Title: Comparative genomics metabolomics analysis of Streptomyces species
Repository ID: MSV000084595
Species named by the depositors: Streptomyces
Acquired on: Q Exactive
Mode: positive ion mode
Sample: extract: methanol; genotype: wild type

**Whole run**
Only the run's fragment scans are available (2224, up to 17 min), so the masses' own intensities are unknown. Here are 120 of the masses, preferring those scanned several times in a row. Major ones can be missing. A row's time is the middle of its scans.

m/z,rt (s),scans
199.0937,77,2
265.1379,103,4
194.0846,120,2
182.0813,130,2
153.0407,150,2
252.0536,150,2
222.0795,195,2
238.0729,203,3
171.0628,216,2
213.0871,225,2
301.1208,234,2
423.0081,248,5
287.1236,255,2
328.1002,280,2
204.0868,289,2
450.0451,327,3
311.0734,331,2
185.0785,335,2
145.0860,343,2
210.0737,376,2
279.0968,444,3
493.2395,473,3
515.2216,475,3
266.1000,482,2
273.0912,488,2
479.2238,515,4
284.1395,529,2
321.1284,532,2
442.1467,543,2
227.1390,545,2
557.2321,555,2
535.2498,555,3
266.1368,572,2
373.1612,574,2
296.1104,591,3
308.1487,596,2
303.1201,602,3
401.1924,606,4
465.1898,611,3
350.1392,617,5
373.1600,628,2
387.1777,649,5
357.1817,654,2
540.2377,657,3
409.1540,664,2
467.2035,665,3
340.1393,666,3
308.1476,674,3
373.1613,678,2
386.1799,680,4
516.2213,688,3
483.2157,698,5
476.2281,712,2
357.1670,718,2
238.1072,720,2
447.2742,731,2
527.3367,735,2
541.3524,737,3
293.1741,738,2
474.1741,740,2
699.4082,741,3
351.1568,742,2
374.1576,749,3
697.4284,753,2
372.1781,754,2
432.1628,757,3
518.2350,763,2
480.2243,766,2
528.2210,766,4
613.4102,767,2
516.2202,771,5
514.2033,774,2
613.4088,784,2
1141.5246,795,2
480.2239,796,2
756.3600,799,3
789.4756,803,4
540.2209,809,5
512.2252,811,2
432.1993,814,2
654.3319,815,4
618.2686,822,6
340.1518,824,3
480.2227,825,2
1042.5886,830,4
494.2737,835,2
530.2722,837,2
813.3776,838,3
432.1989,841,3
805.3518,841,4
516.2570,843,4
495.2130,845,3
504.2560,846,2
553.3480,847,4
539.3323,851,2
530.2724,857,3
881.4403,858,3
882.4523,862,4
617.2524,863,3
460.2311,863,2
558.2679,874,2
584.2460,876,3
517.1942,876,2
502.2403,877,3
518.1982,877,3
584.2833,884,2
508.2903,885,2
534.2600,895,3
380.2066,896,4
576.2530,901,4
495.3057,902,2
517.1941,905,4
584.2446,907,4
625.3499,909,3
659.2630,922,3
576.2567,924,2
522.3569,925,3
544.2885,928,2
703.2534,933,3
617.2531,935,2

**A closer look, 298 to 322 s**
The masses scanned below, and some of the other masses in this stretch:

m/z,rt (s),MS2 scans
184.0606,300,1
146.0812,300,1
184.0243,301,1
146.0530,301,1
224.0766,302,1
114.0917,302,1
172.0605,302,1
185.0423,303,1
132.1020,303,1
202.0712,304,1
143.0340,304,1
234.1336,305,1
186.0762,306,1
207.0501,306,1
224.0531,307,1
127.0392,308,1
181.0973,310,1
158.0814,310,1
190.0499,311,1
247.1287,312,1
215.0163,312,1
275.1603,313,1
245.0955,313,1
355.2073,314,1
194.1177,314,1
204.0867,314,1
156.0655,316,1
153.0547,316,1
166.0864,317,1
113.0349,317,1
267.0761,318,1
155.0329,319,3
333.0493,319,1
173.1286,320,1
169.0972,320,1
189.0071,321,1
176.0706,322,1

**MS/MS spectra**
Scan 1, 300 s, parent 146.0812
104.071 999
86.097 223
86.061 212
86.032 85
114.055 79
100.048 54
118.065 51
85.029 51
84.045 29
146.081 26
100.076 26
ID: Assigned ions: 114.055 C5H8NO2+, 104.071 C4H10NO2+, 86.061 C4H8NO+, 85.029 C4H5O2+. Likely formula C6H11NO3 ([M+H]+, ion C6H12NO3+). (p = 0.93) Likely class: Carboxylic acids and derivatives.

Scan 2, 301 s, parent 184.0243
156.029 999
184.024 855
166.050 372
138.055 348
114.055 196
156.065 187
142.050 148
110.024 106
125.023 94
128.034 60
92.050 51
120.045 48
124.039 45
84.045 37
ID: Assigned product ions: 156.029 C6H6NO4+, 110.024 C5H4NO2+. [M+H]+ of C7H5NO5; a weak lead is Chelidamic acid, O=C(O)c1cc(=O)cc(C(=O)O)[nH]1 or something close to it.

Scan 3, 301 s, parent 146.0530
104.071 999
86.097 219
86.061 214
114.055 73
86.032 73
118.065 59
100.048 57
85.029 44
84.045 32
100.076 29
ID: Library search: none. Formula: undetermined. Small ions: 86.061 C4H8NO+.

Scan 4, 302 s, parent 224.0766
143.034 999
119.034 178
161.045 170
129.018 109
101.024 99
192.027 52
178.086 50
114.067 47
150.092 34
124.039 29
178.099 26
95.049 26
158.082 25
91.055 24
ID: Likely formula C7H10O7 ([M+NH4]+, ion C7H14NO7+). (p = 0.94). Likely class: Carboxylic acids and derivatives.
Structure candidates for C7H10O7 [M+NH4]+, most likely first:
- 3-Hydroxy-3-(methoxycarbonyl)pentanedioic acid, COC(=O)C(O)(CC(=O)O)CC(=O)O 0.11
- 2-hydroxy-2-(2-methoxy-2-oxoethyl)butanedioic acid, COC(=O)CC(O)(CC(=O)O)C(=O)O 0.08
- other 0.81

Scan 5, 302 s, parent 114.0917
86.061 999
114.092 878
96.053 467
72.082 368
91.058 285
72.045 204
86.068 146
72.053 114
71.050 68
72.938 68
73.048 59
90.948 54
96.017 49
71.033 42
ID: Likely formula C6H11NO ([M+H]+, ion C6H12NO+). (p = 0.72)

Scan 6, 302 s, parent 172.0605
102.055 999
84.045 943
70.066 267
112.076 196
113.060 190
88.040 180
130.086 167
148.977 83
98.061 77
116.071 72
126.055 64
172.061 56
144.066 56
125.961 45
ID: Assigned product ions: 113.060 C6H9O2+, 102.055 C4H8NO2+, 98.061 C5H8NO+, 88.040 C3H6NO2+, 84.045 C4H6NO+, 70.066 C4H8N+. The ion is C7H10NO4+. (p = 1.00).
Structure candidates, most likely first:
- N-acetyl-dl-glutamic acid, CC(=O)NC(CCC(=O)O)C(=O)O as [M+H-H2O]+ 0.07
- CC(=O)C(=O)NC(C(=O)O)C(C)O as [M+H-H2O]+ (in silico) 0.06
- 2-(ethynylamino)pentanedioic acid, C#CNC(CCC(=O)O)C(=O)O as [M+H]+ 0.06
- 1-oxaldehydoylpyrrolidine-2-carboxylic acid, O=CC(=O)N1CCCC1C(=O)O as [M+H]+ 0.04
- other 0.77

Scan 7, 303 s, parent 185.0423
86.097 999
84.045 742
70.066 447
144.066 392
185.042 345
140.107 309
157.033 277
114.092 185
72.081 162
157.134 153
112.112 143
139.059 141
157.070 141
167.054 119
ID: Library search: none. Formula: undetermined.

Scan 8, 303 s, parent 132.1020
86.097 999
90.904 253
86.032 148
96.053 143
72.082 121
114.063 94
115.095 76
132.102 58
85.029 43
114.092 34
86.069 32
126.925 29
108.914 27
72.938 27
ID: Peaks explained: 86.097 C5H12N+, 72.082 C4H10N+. Likely formula C6H13NO2 ([M+H]+, ion C6H14NO2+). (p = 0.97). Likely class: Carboxylic acids and derivatives.
Structure candidates for C6H13NO2 [M+H]+, most likely first:
- Isoleucine, CCC(C)C(N)C(=O)O 0.06
- Leucine, CC(C)CC(N)C(=O)O 0.04
- other 0.90

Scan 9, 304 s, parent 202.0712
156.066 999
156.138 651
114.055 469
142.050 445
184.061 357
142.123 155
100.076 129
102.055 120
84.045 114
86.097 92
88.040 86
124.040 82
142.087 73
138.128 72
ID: Likely formula C8H11NO5 ([M+H]+, ion C8H12NO5+). (p = 0.72)

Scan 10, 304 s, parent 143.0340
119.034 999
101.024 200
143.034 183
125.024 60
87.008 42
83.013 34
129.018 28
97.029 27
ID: Assigned product ions: 125.024 C6H5O3+, 101.024 C4H5O3+, 87.008 C3H3O3+. The ion is C6H7O4+.

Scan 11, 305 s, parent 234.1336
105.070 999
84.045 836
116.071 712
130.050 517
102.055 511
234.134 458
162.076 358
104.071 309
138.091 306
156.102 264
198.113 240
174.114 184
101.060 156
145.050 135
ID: Peaks explained: 162.076 C6H12NO4+, 130.050 C5H8NO3+, 116.071 C5H10NO2+, 105.070 C8H9+, 102.055 C4H8NO2+, 84.045 C4H6NO+. Likely formula C10H19NO5 ([M+H]+, ion C10H20NO5+). (p = 0.99) Likely class: Carboxylic acids and derivatives.

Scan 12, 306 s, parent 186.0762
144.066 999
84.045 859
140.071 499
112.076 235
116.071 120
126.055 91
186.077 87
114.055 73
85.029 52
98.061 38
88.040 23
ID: The ion is C8H12NO4+. (p = 1.00)

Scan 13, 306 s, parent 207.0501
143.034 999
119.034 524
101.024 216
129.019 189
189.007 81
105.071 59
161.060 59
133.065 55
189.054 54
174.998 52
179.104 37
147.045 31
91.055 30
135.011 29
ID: Comes out with scan 4, and the two masses fit one molecule, C7H10O7, as [M+NH4]+ there and [M+H]+ here. The ion is then C7H11O7+.
Structure candidates for C7H10O7 [M+H]+, most likely first:
- Homocitric acid, O=C(O)CCC(O)(CC(=O)O)C(=O)O 0.17
- 2-hydroxy-2-(2-methoxy-2-oxoethyl)butanedioic acid, COC(=O)CC(O)(CC(=O)O)C(=O)O 0.08
- 3-Hydroxy-3-(methoxycarbonyl)pentanedioic acid, COC(=O)C(O)(CC(=O)O)CC(=O)O 0.04
- 3-(carboxymethyl)-3-hydroxypentanedioic acid, O=C(O)CC(O)(CC(=O)O)CC(=O)O 0.04
- 2-methylcitrate, CC(C(=O)O)C(O)(CC(=O)O)C(=O)O 0.03
- other 0.64

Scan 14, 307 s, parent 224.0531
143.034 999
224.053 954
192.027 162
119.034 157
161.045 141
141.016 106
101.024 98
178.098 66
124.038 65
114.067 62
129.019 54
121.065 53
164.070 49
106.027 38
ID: Elutes with scan 9, and the two masses fit one molecule, C8H11NO5, as [M+H]+ there and [M+Na]+ here. So this ion is probably C8H11NNaO5+.

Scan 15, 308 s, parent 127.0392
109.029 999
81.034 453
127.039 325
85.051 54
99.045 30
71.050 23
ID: Fragment formulas: 109.029 C6H5O2+, 81.034 C5H5O+. The ion is C6H7O3+. May be an in-source fragment. (p = 1.00)

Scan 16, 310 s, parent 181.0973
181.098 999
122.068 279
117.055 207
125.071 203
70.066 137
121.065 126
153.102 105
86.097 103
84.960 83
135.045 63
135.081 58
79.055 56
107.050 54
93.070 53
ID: Fragment formulas: 125.071 C6H9N2O+, 70.066 C4H8N+. The ion is C9H13N2O2+. (p = 0.98)

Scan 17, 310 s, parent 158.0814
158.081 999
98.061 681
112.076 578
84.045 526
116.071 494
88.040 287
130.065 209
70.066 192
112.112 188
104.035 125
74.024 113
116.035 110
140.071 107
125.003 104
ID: Peaks explained: 112.076 C6H10NO+, 98.061 C5H8NO+, 84.045 C4H6NO+. The ion is C7H12NO3+. (p = 0.99)

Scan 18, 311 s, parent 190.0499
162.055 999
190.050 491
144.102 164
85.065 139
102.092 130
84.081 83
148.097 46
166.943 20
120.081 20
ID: Likely formula C10H7NO3 ([M+H]+, ion C10H8NO3+). A better scan would help confirm this. (p = 0.82).
Structure candidates for C10H7NO3 [M+H]+, most likely first:
- Kynurenic acid, O=C(O)c1cc(=O)c2ccccc2[nH]1 0.35
- (8-hydroxyquinolin-2-yl) formate, O=COc1ccc2cccc(O)c2n1 0.15
- 8-hydroxy-2-quinolinecarboxylic acid, O=C(O)c1ccc2cccc(O)c2n1 0.04
- other 0.46

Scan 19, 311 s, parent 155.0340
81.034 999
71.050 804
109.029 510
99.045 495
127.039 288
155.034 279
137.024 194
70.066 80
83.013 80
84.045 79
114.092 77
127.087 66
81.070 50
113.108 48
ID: Assigned ions: 109.029 C6H5O2+, 81.034 C5H5O+, 71.050 C4H7O+. [M+H]+ of C7H6O4. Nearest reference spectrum patulin, O=C1C=C2C(=CCOC2O)O1; the fit is partial, so an isomer is as likely. Belongs to Organoheterocyclic compounds > Pyrans.

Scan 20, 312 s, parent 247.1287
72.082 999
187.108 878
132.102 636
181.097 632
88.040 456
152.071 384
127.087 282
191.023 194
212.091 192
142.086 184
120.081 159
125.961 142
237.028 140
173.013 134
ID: Assigned product ions: 187.108 C8H15N2O3+, 72.082 C4H10N+. Likely formula C10H18N2O5 ([M+H]+, ion C10H19N2O5+). (p = 0.99). Likely class: Carboxylic acids and derivatives.
Structure candidates for C10H18N2O5 [M+H]+, most likely first:
- COC(=O)C(NC(=O)C(N)CC(=O)O)C(C)C 0.18
- CCCC(NC(=O)C(N)CC(=O)O)C(=O)OC 0.03
- other 0.79

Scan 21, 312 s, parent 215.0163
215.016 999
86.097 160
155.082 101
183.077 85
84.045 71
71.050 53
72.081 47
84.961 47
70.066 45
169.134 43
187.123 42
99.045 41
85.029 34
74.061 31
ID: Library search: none. Formula: undetermined. Small ions: 85.029 C4H5O2+.

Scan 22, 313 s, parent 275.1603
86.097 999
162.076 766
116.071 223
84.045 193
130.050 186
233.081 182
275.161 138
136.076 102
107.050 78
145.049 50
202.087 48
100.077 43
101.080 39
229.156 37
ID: Assigned product ions: 162.076 C6H12NO4+, 86.097 C5H12N+. Likely formula C12H22N2O5 ([M+H]+, ion C12H23N2O5+). (p = 0.97) Likely class: Carboxylic acids and derivatives.

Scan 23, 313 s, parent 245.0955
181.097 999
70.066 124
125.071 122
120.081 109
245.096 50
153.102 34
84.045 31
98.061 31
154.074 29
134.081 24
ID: [M+H]+ of C10H16N2O3S; a weak lead is Cyclo(L-Pro-OMet), C[S+]([O-])CCC1NC(=O)C2CCCN2C1=O or something close to it. (p = 0.56) Likely class: Carboxylic acids and derivatives.

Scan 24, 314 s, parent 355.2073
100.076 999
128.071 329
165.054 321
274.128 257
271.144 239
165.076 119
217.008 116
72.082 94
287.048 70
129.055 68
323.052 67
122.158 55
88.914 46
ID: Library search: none. Formula: undetermined. Small ions: 129.055 C6H9O3+, 128.071 C6H10NO2+, 100.076 C5H10NO+.

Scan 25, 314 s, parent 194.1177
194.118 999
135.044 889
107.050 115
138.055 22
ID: Fragment formulas: 135.044 C8H7O2+, 107.050 C7H7O+. The ion is C11H16NO2+. (p = 1.00)

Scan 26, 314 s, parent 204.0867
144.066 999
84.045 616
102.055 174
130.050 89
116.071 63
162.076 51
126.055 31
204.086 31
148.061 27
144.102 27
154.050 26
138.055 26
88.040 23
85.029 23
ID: Level 3: related to the [M+H]+ ion of N-acetyl-dl-glutamic acid, CC(=O)NC(CCC(=O)O)C(=O)O, with +CH2 (+14.0157 Da). Formula C8H13NO5, [M+H]+. Most simply one more CH2 (methylated form or homolog), position undetermined. The link is tentative.

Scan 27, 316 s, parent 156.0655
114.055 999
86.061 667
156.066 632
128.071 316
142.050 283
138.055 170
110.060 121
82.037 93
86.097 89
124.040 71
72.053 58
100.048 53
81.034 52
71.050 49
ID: Fragments: 128.071 C6H10NO2+, 114.055 C5H8NO2+, 86.061 C4H8NO+. The ion is C7H10NO3+. (p = 1.00)

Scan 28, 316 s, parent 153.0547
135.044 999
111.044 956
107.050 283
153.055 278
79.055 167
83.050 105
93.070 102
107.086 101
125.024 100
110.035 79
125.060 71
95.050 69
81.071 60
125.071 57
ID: Assigned ions: 135.044 C8H7O2+, 111.044 C6H7O2+. The ion is C8H9O3+. (p = 1.00)

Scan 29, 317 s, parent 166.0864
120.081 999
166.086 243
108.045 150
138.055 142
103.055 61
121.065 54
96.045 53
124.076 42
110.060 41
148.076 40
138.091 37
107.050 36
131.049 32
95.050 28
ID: Fragments: 138.055 C7H8NO2+, 120.081 C8H10N+, 108.045 C6H6NO+, 103.055 C8H7+. The ion is C9H12NO2+. (p = 1.00)

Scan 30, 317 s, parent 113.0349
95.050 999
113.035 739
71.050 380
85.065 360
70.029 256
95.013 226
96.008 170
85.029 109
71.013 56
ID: Assigned product ions: 96.008 C4H2NO2+, 71.013 C3H3O2+, 70.029 C3H4NO+. Likely formula C4H4N2O2 ([M+H]+, ion C4H5N2O2+).

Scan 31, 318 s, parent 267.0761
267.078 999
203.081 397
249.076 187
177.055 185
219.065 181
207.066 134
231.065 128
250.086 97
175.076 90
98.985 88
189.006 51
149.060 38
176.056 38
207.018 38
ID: Probably not a sample metabolite as such: calcium adduct ion, CaC9H18NO4Na+. (p = 0.59)

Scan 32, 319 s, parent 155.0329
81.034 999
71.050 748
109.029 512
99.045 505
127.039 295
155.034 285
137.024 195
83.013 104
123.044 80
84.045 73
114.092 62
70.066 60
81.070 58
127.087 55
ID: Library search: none. Formula: undetermined. Precursor loses H2O to 137.024, CO to 127.039, CH2O2 to 109.029. Small ions: 127.039 C6H7O3+, 109.029 C6H5O2+, 99.045 C5H7O2+, 81.034 C5H5O+, 71.050 C4H7O+.

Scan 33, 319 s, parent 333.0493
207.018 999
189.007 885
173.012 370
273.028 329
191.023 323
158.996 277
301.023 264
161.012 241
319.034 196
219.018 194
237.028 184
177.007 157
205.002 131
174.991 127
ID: Reads as metal adduct ion. (p = 0.59)

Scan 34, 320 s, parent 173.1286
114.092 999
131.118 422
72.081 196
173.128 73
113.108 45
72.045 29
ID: Losses: C2H2O (ketene) to 131.118. [M+H]+, C8H16N2O2, N(CCCCNC(C)=O)C(C)=O, N-(4-acetamidobutyl)acetamide [level 2]. Belongs to Organic acids and derivatives / Carboxylic acids and derivatives.

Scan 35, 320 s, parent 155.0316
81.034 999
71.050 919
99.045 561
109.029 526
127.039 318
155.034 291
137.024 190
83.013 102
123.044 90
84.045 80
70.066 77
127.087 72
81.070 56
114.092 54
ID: Fragment formulas: 137.024 C7H5O3+, 127.039 C6H7O3+, 109.029 C6H5O2+, 99.045 C5H7O2+, 81.034 C5H5O+, 71.050 C4H7O+. Likely formula C7H6O4 ([M+H]+, ion C7H7O4+). (p = 0.85)

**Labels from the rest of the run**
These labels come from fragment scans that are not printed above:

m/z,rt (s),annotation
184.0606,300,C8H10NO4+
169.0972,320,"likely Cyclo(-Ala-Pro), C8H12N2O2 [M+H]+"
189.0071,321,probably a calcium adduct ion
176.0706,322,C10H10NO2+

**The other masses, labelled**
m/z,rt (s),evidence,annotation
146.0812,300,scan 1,probably C6H11NO3 [M+H]+
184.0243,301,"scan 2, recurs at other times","tentatively Chelidamic acid or an isomer, C7H5NO5 [M+H]+ (perhaps background, or a peak's tail)"
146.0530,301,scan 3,unlabelled
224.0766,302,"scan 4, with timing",probably [M+NH4]+ of the molecule that gives 207.0501 (C7H10O7)
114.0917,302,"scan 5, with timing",probably [M+H-H2O]+ of the molecule that gives 132.1020 (C6H13NO2)
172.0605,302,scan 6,C7H10NO4+
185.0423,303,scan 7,unlabelled
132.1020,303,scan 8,probably C6H13NO2 [M+H]+
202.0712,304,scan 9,probably C8H11NO5 [M+H]+
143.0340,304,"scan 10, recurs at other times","probably C6H7O4+ (perhaps background, or a peak's tail)"
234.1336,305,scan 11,probably C10H19NO5 [M+H]+
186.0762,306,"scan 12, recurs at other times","C8H12NO4+ (perhaps background, or a peak's tail)"
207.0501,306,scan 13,probably C7H10O7 [M+H]+
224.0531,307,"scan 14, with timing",probably [M+Na]+ of the molecule that gives 202.0712 (C8H11NO5)
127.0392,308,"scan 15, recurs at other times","C6H7O3+ (perhaps background, or a peak's tail)"
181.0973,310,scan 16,C9H13N2O2+
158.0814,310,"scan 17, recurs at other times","C7H12NO3+ (perhaps background, or a peak's tail)"
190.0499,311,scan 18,probably C10H7NO3 [M+H]+
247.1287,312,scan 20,probably C10H18N2O5 [M+H]+
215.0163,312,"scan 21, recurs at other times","unlabelled (perhaps background, or a peak's tail)"
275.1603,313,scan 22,probably C12H22N2O5 [M+H]+
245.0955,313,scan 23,"tentatively Cyclo(L-Pro-OMet) or an isomer, C10H16N2O3S [M+H]+"
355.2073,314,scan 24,unlabelled
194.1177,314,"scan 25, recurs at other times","C11H16NO2+ (perhaps background, or a peak's tail)"
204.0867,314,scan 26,probably C8H13NO5 [M+H]+
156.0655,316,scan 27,C7H10NO3+
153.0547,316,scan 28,C8H9O3+
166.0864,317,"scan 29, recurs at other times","C9H12NO2+ (perhaps background, or a peak's tail)"
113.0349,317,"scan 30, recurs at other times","probably C4H4N2O2 [M+H]+ (perhaps background, or a peak's tail)"
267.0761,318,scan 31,probably a calcium adduct ion
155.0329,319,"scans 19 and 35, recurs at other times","tentatively patulin or an isomer, C7H6O4 [M+H]+ (perhaps background, or a peak's tail)"
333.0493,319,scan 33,probably a metal adduct ion
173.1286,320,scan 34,"putatively N-(4-acetamidobutyl)acetamide, C8H16N2O2 [M+H]+"

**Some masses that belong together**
- At 303 s, 2 masses probably come from one molecule, C6H13NO2: 132.1020 [M+H]+ and 114.0917 [M+H-H2O]+.
- At 304 s, 2 masses probably come from one molecule, C8H11NO5: 202.0712 [M+H]+ and 224.0531 [M+Na]+.
- At 306 s, 2 masses probably come from one molecule, C7H10O7: 207.0501 [M+H]+ and 224.0766 [M+NH4]+.